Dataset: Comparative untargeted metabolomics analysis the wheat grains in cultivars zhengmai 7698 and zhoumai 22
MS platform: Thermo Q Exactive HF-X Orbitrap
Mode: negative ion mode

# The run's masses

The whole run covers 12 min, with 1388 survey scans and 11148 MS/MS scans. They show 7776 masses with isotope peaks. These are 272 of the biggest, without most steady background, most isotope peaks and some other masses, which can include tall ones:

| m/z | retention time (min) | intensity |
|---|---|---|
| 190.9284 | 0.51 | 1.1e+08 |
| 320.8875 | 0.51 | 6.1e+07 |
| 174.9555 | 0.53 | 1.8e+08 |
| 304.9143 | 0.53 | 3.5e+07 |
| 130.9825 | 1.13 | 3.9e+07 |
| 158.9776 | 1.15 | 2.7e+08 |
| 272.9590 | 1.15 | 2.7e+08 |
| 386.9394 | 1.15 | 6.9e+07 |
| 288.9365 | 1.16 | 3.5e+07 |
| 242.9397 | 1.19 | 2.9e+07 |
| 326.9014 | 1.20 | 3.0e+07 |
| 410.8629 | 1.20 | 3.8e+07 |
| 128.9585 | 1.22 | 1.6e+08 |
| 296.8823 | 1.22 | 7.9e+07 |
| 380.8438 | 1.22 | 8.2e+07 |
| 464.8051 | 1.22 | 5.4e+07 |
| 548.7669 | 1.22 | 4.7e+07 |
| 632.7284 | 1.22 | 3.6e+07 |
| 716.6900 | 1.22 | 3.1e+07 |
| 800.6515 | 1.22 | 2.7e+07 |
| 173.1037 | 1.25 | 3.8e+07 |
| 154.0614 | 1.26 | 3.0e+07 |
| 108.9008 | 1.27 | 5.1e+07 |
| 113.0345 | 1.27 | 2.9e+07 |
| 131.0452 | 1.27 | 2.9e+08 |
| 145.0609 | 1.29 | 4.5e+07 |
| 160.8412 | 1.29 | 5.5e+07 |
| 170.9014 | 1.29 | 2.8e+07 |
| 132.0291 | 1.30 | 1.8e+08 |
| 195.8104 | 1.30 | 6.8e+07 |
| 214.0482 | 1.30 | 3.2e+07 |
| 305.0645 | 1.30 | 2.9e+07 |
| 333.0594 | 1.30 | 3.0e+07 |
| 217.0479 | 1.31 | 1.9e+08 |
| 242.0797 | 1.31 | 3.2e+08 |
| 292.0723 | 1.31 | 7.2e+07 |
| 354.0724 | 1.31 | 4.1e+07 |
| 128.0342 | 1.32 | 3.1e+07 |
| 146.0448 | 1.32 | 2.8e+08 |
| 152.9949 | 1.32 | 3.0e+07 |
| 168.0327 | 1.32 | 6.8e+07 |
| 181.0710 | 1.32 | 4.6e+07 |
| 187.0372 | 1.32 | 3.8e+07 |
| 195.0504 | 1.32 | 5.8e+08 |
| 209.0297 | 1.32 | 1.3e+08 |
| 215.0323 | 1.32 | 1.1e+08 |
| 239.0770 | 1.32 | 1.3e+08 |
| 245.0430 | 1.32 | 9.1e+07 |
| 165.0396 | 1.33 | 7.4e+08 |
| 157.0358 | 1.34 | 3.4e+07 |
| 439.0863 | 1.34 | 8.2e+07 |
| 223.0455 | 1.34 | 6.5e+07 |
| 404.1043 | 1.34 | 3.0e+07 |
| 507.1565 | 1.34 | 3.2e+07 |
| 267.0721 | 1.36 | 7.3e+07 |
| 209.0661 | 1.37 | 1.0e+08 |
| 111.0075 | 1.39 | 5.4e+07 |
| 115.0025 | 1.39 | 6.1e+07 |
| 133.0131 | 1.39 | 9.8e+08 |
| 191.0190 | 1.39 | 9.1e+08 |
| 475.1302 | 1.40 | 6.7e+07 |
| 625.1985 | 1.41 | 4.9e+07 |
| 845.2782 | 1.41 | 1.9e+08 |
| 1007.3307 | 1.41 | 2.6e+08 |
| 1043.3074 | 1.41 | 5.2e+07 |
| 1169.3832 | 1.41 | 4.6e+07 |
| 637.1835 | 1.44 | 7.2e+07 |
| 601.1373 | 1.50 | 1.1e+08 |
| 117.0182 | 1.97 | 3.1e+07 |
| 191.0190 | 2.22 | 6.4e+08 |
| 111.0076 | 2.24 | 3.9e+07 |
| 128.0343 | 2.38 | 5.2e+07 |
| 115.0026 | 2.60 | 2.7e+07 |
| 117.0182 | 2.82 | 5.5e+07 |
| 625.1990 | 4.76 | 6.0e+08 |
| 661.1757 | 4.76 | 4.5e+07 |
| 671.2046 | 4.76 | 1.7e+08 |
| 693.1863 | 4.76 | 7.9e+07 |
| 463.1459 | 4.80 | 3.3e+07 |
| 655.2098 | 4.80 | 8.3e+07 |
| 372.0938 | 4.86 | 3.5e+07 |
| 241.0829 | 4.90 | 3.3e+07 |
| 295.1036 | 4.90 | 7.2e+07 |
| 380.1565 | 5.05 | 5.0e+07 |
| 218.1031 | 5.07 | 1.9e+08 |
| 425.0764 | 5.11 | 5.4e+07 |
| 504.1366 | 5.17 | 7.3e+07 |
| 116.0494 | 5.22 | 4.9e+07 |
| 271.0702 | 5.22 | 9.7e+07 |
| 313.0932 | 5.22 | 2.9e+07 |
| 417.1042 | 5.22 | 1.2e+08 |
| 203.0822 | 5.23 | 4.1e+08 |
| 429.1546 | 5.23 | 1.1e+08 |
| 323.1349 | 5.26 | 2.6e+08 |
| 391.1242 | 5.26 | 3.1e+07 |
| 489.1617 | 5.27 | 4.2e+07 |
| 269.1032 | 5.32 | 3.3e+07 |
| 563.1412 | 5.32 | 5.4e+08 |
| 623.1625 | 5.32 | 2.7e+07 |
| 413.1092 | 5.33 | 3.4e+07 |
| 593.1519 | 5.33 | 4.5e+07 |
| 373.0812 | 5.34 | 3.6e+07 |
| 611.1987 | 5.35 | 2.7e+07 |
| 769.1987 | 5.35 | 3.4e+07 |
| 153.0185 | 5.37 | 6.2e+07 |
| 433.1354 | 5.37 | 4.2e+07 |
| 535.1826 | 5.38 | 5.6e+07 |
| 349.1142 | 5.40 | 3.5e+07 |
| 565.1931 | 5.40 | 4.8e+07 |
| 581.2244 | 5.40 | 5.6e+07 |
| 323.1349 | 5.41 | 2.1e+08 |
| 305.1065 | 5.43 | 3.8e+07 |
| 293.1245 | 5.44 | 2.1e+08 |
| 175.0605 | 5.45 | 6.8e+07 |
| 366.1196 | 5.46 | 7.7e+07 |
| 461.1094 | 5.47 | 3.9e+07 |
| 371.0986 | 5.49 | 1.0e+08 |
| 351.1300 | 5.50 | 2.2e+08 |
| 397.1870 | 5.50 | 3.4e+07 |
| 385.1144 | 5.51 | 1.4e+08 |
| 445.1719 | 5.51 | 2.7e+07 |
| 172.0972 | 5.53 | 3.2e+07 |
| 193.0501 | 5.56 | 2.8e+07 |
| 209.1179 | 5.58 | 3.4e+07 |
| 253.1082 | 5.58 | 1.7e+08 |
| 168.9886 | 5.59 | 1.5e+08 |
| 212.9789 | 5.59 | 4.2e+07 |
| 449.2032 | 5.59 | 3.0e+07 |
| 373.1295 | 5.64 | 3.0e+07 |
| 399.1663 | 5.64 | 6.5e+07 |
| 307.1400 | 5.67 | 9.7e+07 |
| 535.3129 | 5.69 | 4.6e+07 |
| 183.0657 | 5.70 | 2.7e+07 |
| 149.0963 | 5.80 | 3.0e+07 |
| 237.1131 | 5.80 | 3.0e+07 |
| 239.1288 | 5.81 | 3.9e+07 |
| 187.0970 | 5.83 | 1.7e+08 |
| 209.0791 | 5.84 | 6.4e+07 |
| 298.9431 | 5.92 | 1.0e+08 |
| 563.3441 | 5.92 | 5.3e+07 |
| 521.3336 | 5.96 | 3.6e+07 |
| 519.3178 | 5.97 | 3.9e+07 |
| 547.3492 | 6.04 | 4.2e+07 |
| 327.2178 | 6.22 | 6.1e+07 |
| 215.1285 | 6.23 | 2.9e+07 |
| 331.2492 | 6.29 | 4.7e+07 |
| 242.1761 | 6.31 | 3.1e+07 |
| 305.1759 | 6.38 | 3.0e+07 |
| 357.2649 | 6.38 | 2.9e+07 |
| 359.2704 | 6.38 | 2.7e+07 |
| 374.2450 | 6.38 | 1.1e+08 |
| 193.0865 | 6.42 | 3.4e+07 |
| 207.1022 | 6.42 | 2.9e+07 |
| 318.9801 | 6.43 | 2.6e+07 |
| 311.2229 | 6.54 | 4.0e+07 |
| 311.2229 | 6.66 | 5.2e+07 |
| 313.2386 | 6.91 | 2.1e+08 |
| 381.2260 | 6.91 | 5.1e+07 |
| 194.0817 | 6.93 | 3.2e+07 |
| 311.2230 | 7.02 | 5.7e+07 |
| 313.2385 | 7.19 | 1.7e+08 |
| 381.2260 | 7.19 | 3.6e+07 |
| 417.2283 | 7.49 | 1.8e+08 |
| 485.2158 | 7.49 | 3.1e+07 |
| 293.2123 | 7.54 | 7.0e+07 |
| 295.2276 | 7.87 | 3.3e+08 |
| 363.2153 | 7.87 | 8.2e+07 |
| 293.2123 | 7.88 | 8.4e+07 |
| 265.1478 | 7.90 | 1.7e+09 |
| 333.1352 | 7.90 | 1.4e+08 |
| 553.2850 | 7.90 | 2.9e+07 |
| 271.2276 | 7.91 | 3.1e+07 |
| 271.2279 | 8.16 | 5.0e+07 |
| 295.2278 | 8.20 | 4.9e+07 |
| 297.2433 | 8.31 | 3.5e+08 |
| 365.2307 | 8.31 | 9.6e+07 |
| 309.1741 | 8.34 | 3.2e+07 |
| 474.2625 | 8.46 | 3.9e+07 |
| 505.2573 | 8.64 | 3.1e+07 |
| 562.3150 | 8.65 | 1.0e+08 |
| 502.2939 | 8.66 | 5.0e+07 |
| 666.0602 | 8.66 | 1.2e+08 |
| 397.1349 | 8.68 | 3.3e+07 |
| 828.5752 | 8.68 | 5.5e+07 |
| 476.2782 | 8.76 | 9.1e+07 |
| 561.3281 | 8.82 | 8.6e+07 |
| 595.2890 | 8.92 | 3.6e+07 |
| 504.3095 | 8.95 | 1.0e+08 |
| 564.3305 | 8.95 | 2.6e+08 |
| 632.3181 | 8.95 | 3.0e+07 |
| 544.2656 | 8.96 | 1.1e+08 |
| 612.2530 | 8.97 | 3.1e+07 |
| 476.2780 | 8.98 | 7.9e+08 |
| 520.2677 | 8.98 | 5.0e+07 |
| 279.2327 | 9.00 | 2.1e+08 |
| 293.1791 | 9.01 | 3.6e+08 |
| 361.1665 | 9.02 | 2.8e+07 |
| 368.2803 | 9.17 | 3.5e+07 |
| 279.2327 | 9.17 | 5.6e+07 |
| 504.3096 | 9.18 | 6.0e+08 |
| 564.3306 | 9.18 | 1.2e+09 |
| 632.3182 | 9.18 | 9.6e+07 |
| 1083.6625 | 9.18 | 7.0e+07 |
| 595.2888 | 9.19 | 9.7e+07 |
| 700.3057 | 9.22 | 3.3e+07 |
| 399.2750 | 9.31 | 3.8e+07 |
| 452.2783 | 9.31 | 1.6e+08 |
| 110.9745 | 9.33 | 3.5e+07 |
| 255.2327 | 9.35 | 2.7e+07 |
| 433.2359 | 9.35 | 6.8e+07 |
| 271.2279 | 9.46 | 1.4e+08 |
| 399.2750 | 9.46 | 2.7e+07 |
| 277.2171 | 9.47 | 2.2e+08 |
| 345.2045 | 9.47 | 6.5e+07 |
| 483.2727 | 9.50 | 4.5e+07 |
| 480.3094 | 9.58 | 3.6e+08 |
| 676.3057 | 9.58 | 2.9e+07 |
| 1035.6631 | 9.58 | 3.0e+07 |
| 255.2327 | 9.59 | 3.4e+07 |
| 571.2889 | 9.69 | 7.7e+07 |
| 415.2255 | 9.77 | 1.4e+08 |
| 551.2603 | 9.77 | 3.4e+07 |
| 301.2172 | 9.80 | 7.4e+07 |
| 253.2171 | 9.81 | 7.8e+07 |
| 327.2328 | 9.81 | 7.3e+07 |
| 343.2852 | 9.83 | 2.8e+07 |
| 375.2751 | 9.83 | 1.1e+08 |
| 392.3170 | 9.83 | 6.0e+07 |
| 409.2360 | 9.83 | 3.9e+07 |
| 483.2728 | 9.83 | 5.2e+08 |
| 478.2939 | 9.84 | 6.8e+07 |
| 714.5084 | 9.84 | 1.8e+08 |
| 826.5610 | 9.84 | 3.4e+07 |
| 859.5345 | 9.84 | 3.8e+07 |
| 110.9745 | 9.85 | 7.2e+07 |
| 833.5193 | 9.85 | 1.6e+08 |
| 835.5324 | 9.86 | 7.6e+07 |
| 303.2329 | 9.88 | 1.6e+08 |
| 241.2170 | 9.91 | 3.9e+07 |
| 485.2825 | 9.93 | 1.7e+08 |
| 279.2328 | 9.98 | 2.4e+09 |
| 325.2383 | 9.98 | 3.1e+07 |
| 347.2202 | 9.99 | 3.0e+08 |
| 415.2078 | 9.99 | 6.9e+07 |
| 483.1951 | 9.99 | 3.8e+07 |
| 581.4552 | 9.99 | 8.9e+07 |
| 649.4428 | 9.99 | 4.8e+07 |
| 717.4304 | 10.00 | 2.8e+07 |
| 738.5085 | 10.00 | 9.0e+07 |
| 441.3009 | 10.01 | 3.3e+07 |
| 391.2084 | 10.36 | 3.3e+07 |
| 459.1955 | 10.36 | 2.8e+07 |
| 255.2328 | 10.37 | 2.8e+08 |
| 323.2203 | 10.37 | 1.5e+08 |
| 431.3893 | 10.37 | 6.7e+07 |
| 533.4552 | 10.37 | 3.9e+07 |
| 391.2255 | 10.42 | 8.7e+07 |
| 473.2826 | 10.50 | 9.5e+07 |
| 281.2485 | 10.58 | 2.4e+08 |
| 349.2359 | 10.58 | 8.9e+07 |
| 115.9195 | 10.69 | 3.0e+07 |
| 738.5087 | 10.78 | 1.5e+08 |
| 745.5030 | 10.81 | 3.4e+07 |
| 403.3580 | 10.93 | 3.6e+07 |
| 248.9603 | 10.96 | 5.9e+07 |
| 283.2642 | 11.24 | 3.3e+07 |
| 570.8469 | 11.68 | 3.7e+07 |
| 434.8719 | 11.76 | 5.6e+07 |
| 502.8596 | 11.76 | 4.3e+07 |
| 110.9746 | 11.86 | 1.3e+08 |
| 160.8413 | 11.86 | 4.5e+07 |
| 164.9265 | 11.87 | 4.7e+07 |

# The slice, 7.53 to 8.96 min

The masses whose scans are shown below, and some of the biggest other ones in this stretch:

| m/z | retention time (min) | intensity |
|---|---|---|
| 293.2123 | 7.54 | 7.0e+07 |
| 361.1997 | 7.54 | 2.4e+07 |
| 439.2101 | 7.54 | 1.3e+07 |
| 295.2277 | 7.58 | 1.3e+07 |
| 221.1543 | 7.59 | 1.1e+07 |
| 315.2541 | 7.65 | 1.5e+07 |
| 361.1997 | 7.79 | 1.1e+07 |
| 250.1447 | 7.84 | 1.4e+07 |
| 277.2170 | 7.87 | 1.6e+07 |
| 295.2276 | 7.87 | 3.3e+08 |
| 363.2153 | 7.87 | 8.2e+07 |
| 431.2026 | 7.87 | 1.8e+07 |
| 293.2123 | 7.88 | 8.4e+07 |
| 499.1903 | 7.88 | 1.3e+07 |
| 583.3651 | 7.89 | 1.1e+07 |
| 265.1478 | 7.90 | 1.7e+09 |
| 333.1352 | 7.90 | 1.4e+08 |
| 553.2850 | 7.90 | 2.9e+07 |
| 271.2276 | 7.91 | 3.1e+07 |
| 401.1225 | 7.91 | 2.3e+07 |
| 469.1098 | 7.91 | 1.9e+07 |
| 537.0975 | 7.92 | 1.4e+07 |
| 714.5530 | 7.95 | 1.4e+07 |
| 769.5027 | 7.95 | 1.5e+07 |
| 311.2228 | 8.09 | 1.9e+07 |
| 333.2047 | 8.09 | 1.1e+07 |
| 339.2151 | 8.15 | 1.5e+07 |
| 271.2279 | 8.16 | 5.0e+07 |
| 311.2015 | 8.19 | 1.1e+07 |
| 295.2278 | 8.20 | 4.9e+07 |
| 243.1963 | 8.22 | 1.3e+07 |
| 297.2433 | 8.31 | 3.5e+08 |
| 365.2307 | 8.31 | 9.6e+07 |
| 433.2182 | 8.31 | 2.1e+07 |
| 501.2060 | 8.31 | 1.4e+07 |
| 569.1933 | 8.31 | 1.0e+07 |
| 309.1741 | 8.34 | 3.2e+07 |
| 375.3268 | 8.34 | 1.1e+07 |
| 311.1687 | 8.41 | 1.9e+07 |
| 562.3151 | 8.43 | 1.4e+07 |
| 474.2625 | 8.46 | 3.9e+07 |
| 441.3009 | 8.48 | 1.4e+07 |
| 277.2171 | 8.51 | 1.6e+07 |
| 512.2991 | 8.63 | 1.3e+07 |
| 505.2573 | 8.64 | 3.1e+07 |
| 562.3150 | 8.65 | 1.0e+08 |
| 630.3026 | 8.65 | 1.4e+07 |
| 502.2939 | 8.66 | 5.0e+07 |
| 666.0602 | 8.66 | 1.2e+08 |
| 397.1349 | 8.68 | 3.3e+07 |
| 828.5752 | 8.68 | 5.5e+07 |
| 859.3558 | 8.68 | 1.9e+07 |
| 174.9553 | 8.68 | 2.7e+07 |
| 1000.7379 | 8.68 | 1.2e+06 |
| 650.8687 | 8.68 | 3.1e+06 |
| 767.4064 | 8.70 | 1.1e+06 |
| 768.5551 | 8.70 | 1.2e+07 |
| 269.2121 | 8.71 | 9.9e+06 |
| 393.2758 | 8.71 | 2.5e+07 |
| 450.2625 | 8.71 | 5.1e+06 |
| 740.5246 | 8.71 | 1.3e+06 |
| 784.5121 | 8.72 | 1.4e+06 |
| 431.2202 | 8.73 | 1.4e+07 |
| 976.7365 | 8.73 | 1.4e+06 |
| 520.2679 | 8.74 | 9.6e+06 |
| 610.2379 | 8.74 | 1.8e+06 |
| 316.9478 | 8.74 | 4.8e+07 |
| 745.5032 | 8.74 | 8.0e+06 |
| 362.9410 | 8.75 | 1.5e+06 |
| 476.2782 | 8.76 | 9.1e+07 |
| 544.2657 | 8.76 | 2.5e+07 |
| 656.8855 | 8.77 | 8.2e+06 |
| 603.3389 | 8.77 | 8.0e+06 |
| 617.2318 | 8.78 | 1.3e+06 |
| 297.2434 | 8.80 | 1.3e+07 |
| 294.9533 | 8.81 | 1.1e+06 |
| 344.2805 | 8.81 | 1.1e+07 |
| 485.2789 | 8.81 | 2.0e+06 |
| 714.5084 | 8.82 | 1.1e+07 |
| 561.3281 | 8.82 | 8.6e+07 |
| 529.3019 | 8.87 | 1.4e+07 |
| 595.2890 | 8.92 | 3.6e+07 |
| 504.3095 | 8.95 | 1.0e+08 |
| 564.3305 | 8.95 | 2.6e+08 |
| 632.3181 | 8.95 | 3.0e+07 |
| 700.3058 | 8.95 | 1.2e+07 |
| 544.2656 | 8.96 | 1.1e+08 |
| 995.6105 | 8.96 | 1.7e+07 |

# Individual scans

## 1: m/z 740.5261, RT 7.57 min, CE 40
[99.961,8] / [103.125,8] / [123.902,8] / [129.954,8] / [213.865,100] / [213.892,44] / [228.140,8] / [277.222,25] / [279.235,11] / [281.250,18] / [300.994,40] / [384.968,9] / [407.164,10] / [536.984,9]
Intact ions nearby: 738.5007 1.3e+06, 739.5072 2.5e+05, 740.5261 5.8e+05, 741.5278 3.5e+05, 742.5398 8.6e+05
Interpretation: Ion formula probably C41H75NO8P-. This scan alone may not settle the call. Much of the strong signal is not assigned to this ion.

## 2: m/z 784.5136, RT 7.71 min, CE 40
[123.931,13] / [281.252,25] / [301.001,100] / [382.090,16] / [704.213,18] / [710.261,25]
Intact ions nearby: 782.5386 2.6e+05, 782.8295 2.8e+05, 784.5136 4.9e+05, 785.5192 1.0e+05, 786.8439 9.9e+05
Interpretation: Ion formula probably C42H75NO10P-.

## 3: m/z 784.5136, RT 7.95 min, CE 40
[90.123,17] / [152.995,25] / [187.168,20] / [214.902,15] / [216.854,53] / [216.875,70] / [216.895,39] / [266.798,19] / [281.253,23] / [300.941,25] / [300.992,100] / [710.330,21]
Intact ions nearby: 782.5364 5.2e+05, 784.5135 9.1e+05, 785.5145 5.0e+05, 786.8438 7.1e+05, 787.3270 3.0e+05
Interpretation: Ion formula probably C42H75NO10P-. Much of the strong signal is not assigned to this ion.

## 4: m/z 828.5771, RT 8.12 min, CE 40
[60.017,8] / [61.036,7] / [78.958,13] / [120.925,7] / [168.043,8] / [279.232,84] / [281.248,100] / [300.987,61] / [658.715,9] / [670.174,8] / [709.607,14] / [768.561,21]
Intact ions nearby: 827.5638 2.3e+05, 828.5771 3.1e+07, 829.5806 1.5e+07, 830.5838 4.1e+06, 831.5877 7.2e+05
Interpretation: Composition C45H83NO10P-; not identified further.

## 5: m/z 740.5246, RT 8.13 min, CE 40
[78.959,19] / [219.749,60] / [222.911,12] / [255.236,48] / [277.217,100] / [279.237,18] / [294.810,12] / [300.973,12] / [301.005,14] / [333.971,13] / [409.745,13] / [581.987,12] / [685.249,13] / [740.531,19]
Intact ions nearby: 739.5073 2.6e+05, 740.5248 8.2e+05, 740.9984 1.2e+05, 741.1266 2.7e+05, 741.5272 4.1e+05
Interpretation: Ion formula probably C41H75NO8P-. Much of the strong signal is not assigned to this ion.

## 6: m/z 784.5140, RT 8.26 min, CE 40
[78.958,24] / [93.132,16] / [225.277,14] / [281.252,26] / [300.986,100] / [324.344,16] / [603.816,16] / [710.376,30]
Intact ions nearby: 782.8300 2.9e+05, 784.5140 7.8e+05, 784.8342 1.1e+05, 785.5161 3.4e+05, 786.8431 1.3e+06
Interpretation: Ion formula probably C42H75NO10P-.

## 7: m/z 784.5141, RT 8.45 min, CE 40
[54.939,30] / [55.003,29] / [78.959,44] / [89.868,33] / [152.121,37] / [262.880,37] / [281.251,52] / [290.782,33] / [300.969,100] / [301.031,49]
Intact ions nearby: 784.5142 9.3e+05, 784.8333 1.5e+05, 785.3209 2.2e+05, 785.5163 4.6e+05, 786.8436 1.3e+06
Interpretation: Ion formula probably C42H75NO10P-. Much of the strong signal is not assigned to this ion.

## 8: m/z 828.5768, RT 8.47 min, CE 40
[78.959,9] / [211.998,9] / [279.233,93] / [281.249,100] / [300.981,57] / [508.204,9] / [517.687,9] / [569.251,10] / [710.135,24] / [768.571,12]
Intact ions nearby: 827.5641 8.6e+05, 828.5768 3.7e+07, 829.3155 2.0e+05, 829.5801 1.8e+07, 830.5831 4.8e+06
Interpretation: Composition C45H83NO10P-; not identified further.

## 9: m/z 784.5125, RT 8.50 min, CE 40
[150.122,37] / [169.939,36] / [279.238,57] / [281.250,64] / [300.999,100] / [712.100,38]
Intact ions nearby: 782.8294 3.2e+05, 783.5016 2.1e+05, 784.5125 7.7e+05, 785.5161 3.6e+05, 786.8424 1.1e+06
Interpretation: Ion formula probably C42H75NO10P-. This scan alone may not settle the call. Much of the strong signal is not assigned to this ion.

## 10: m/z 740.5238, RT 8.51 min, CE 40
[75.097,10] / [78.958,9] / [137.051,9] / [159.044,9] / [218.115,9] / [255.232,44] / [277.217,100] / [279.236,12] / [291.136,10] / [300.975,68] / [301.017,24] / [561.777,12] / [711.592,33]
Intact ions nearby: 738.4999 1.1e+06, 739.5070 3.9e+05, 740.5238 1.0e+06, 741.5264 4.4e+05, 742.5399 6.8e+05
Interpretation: Composition C41H75NO8P-; not identified further.

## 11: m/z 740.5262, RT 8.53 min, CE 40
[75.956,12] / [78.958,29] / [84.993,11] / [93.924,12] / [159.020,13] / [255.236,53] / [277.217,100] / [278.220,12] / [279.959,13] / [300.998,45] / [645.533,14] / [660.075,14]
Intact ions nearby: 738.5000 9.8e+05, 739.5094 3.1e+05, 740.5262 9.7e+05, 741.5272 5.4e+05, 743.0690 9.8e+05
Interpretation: Ion formula probably C41H75NO8P-.

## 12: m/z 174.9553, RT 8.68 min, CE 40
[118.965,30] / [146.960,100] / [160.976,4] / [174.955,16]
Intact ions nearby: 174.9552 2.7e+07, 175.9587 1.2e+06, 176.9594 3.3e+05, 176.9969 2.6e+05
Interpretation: Ion formula probably CH3O8S-. May be an in-source fragment.

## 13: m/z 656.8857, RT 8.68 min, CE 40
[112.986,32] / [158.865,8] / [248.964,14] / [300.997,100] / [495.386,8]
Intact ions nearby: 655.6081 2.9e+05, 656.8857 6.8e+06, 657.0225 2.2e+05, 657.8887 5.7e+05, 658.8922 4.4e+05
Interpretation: Reads as inorganic or metal-containing ion.

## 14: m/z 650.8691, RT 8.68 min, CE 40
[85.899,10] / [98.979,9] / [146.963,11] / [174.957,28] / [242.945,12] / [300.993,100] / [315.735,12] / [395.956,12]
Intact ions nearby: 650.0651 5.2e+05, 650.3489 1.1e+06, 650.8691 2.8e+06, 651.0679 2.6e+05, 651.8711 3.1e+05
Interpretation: Reads as inorganic or metal-containing ion. This scan alone may not settle the call.

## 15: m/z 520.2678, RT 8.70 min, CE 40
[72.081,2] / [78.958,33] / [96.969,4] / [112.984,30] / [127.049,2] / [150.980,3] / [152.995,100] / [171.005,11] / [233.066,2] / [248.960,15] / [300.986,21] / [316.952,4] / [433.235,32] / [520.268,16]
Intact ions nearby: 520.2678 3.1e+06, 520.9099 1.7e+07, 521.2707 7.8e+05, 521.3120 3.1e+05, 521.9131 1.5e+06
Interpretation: Composition C24H43NO9P-; not identified further. Class: Glycerophospholipids.
Peak formulas, by exact mass: 78.958: O3P-; 152.995: C3H6O5P-; 171.005: C3H8O6P-; 520.268: C24H43NO9P- precursor

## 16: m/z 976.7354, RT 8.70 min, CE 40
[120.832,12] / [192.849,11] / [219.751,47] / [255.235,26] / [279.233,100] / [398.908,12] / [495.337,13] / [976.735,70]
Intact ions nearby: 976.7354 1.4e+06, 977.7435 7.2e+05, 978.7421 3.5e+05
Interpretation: Ion formula probably C57H103NO9P-. This scan alone may not settle the call.

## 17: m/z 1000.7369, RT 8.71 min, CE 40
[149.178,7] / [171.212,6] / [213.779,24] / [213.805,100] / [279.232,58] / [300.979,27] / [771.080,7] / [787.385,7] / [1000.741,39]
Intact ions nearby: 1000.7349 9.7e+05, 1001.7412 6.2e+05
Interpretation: Ion formula probably C59H103NO9P-. This scan alone may not settle the call.

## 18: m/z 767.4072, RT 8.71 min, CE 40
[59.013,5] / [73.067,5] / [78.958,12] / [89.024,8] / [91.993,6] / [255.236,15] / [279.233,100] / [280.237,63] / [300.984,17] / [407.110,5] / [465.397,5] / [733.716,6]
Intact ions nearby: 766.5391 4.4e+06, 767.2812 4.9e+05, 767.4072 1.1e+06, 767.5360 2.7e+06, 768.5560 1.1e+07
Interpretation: No confident match or formula. The spectrum may be mixed.

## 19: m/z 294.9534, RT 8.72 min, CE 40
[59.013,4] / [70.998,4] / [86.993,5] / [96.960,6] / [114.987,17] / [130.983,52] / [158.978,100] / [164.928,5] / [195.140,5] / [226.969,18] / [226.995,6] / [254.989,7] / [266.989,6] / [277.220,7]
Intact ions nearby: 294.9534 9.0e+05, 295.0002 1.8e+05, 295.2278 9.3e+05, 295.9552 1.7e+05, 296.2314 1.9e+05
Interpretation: Reads as inorganic or metal-containing ion. The spectrum may be mixed.

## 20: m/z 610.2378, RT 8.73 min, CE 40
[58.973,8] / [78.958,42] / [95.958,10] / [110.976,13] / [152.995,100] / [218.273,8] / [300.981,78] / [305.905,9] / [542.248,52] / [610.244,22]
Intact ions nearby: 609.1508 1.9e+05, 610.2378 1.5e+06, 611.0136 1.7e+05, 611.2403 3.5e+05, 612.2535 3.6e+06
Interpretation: Ranked ion formulas (unconfirmed): C22H46NO14P2-, score 0.27.

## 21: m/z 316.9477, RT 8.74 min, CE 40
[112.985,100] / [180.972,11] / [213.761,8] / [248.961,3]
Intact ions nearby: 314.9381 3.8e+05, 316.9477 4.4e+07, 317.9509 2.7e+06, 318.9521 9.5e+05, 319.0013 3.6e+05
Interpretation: Likely salt cluster ion: C5HO6F6Na2-.

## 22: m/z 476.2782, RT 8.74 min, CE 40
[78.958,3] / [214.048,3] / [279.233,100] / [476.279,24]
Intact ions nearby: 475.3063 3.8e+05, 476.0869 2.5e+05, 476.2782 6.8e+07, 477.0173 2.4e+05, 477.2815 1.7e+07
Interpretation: Ion formula probably C23H43NO7P-. This scan alone may not settle the call.

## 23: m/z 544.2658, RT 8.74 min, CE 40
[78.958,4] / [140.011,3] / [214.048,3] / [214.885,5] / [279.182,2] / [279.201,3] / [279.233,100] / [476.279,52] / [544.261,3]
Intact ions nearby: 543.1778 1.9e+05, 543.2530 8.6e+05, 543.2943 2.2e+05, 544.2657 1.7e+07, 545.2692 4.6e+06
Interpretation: Composition C24H44NNaO9P-; not identified further. Another ion of the same compound would help confirm this.

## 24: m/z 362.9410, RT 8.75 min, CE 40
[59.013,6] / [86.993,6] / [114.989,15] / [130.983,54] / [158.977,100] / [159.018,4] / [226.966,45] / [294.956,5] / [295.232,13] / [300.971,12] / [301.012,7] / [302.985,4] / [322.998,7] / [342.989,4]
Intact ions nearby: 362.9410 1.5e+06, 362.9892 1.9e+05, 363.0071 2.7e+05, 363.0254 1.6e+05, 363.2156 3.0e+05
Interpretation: Reads as inorganic or metal-containing ion.

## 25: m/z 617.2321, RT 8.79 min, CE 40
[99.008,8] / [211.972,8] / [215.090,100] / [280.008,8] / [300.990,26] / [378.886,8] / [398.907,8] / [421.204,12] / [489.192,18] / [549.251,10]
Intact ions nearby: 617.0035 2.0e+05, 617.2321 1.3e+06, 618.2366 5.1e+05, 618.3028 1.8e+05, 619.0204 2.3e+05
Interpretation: Ranked ion formulas (unconfirmed): C35H38FN2O3S2-, score 0.27.

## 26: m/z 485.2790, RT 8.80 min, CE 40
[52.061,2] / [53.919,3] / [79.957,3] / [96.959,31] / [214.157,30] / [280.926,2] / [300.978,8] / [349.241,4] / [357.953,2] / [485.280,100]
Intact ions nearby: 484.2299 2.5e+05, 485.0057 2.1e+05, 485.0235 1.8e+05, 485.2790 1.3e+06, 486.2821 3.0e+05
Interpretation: Ranked ion formulas (unconfirmed): C22H45O9S-, score 0.57. Under C22H45O9S-: assigned ions: 349.241 C18H37O4S-, 96.959 HO4S-.

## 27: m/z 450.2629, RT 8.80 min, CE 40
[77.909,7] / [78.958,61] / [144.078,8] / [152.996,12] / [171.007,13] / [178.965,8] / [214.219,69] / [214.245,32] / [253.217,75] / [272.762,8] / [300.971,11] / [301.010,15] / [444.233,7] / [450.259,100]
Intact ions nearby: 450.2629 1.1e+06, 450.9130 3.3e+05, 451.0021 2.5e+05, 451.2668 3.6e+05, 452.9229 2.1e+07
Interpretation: Ion formula probably C21H41NO7P-.

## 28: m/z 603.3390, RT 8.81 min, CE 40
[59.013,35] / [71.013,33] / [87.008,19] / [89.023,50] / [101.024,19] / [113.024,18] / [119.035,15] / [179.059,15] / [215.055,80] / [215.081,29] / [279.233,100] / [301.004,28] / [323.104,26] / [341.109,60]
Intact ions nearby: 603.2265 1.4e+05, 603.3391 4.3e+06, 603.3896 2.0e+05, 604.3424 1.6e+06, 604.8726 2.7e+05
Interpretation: Ion formula probably C30H51O12-. Another ion of the same compound would help confirm this.

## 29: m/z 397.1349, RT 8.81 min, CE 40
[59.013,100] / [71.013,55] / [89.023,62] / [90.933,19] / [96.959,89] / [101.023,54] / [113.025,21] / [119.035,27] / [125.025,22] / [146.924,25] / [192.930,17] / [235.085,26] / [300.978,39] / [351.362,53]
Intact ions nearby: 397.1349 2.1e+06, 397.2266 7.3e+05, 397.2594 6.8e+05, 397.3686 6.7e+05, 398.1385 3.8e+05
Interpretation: Not annotated. The spectrum may be mixed.

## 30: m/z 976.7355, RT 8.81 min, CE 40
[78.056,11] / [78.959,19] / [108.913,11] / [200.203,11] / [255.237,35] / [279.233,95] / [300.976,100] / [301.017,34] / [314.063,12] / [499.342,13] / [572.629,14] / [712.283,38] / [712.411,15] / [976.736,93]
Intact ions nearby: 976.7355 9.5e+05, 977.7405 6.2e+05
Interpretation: Ion formula probably C57H103NO9P-. This scan alone may not settle the call.

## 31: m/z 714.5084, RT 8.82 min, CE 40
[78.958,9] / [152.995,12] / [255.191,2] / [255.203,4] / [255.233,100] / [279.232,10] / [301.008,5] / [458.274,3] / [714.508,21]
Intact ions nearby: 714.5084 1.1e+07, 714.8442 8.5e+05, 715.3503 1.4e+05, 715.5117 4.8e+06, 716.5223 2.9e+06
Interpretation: Composition C39H73NO8P-; not identified further.

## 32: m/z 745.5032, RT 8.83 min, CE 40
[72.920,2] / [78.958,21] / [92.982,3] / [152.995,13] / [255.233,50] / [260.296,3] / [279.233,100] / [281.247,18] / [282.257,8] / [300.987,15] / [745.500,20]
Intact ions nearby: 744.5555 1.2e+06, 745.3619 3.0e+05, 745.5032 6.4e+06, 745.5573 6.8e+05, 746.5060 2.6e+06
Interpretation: Composition C40H74O10P-; not identified further. This scan alone may not settle the call.

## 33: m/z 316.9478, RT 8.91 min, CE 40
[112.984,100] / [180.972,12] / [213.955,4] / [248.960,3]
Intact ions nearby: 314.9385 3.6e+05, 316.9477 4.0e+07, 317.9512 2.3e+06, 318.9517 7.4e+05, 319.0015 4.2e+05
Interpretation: Likely salt cluster ion: C5HO6F6Na2-.

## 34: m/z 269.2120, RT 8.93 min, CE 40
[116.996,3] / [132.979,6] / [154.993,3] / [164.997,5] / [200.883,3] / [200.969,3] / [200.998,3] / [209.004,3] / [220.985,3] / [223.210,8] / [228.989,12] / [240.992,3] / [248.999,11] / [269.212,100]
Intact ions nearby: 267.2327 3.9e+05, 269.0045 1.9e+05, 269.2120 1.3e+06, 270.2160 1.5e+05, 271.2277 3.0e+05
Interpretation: Ion formula probably C16H29O3-. This scan alone may not settle the call.

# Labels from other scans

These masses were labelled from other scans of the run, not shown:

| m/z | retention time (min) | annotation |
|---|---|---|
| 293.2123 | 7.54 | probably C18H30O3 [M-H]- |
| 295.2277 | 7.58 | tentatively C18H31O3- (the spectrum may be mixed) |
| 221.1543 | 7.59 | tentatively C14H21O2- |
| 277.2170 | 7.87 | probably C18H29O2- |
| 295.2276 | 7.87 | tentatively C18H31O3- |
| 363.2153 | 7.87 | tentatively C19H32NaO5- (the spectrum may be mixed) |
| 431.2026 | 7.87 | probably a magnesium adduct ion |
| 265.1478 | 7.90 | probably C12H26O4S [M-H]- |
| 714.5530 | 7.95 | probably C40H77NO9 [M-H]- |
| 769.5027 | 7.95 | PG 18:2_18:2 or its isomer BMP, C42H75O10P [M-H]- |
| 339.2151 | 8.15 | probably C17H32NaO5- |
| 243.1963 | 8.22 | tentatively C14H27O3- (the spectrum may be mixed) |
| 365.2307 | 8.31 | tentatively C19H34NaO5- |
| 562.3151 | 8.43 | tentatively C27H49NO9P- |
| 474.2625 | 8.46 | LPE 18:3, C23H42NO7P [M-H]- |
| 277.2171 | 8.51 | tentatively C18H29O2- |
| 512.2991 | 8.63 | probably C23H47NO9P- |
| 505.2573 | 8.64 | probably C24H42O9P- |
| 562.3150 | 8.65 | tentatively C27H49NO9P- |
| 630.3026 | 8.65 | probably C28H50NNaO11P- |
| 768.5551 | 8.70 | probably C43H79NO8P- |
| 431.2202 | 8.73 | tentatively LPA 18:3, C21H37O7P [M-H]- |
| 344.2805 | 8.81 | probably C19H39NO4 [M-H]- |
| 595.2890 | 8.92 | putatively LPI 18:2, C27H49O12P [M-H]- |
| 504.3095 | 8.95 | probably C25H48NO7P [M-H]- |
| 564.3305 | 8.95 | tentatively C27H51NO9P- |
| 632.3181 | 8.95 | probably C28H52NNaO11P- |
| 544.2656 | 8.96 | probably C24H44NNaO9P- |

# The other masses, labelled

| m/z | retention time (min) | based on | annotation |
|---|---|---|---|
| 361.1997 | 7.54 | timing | probably [M-H+HCOONa]- of the molecule that gives 293.2123 (C18H30O3) |
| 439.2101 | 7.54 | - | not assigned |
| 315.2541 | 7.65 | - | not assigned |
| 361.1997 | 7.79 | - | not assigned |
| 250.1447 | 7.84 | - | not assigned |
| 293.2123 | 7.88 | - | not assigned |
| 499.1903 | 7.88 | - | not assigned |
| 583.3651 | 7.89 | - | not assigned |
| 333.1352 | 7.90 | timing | probably [M-H+HCOONa]- of the molecule that gives 265.1478 (C12H26O4S) |
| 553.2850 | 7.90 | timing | probably [2M+Na-2H]- of the molecule that gives 265.1478 (C12H26O4S) |
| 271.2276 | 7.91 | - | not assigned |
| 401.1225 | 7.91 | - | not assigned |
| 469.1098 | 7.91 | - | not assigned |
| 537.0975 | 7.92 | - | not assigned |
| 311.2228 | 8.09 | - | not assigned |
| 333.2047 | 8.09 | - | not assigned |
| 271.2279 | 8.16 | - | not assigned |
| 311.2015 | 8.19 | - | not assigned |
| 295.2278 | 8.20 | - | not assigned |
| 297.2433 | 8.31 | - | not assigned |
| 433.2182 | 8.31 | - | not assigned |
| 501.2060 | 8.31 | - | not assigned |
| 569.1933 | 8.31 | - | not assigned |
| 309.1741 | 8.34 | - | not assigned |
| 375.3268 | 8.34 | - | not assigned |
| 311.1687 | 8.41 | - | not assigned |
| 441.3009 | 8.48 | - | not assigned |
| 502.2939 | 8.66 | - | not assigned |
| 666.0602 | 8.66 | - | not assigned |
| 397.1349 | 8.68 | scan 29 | not assigned |
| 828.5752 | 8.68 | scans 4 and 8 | probably C45H83NO10P- |
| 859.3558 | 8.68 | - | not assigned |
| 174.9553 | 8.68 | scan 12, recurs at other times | tentatively CH3O8S- (perhaps background, or a peak's tail) |
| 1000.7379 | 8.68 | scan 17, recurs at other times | tentatively C59H103NO9P- (perhaps background, or a peak's tail) |
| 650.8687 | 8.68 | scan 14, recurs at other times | probably an inorganic or metal-containing ion (perhaps background, or a peak's tail) |
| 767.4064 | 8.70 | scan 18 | not assigned |
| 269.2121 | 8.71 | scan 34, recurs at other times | tentatively C16H29O3- (perhaps background, or a peak's tail) |
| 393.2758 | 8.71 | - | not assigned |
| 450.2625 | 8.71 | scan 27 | tentatively C21H41NO7P- |
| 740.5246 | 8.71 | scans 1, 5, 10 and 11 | tentatively C41H75NO8P- (the spectrum may be mixed) |
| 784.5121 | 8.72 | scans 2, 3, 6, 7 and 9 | tentatively C42H75NO10P- |
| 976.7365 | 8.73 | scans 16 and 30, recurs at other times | tentatively C57H103NO9P- (perhaps background, or a peak's tail) |
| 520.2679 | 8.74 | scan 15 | C24H43NO9P- |
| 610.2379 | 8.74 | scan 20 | not assigned |
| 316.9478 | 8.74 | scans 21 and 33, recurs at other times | probably a salt cluster ion (perhaps background, or a peak's tail) |
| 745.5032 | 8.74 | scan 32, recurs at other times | probably C40H74O10P- (perhaps background, or a peak's tail) |
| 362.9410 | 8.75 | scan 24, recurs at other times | probably an inorganic or metal-containing ion (perhaps background, or a peak's tail) |
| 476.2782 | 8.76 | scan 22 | tentatively C23H43NO7P- |
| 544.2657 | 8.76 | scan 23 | probably C24H44NNaO9P- |
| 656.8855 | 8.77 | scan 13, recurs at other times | probably an inorganic or metal-containing ion (perhaps background, or a peak's tail) |
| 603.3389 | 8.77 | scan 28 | tentatively C30H51O12- |
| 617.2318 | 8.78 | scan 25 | not assigned |
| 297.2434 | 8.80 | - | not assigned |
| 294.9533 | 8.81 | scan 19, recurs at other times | probably an inorganic or metal-containing ion (perhaps background, or a peak's tail) |
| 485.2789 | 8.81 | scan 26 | not assigned |
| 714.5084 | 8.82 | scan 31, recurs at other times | probably C39H73NO8P- (perhaps background, or a peak's tail) |
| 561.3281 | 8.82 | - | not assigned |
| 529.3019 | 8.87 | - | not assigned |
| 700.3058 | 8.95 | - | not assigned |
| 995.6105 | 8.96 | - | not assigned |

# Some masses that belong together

- At 7.54 min, 2 masses probably come from one molecule, C18H30O3: 293.2123 [M-H]- and 361.1997 [M-H+HCOONa]-.
- At 7.90 min, 3 masses probably come from one molecule, C12H26O4S: 265.1478 [M-H]-, 333.1352 [M-H+HCOONa]- and 553.2850 [2M+Na-2H]-.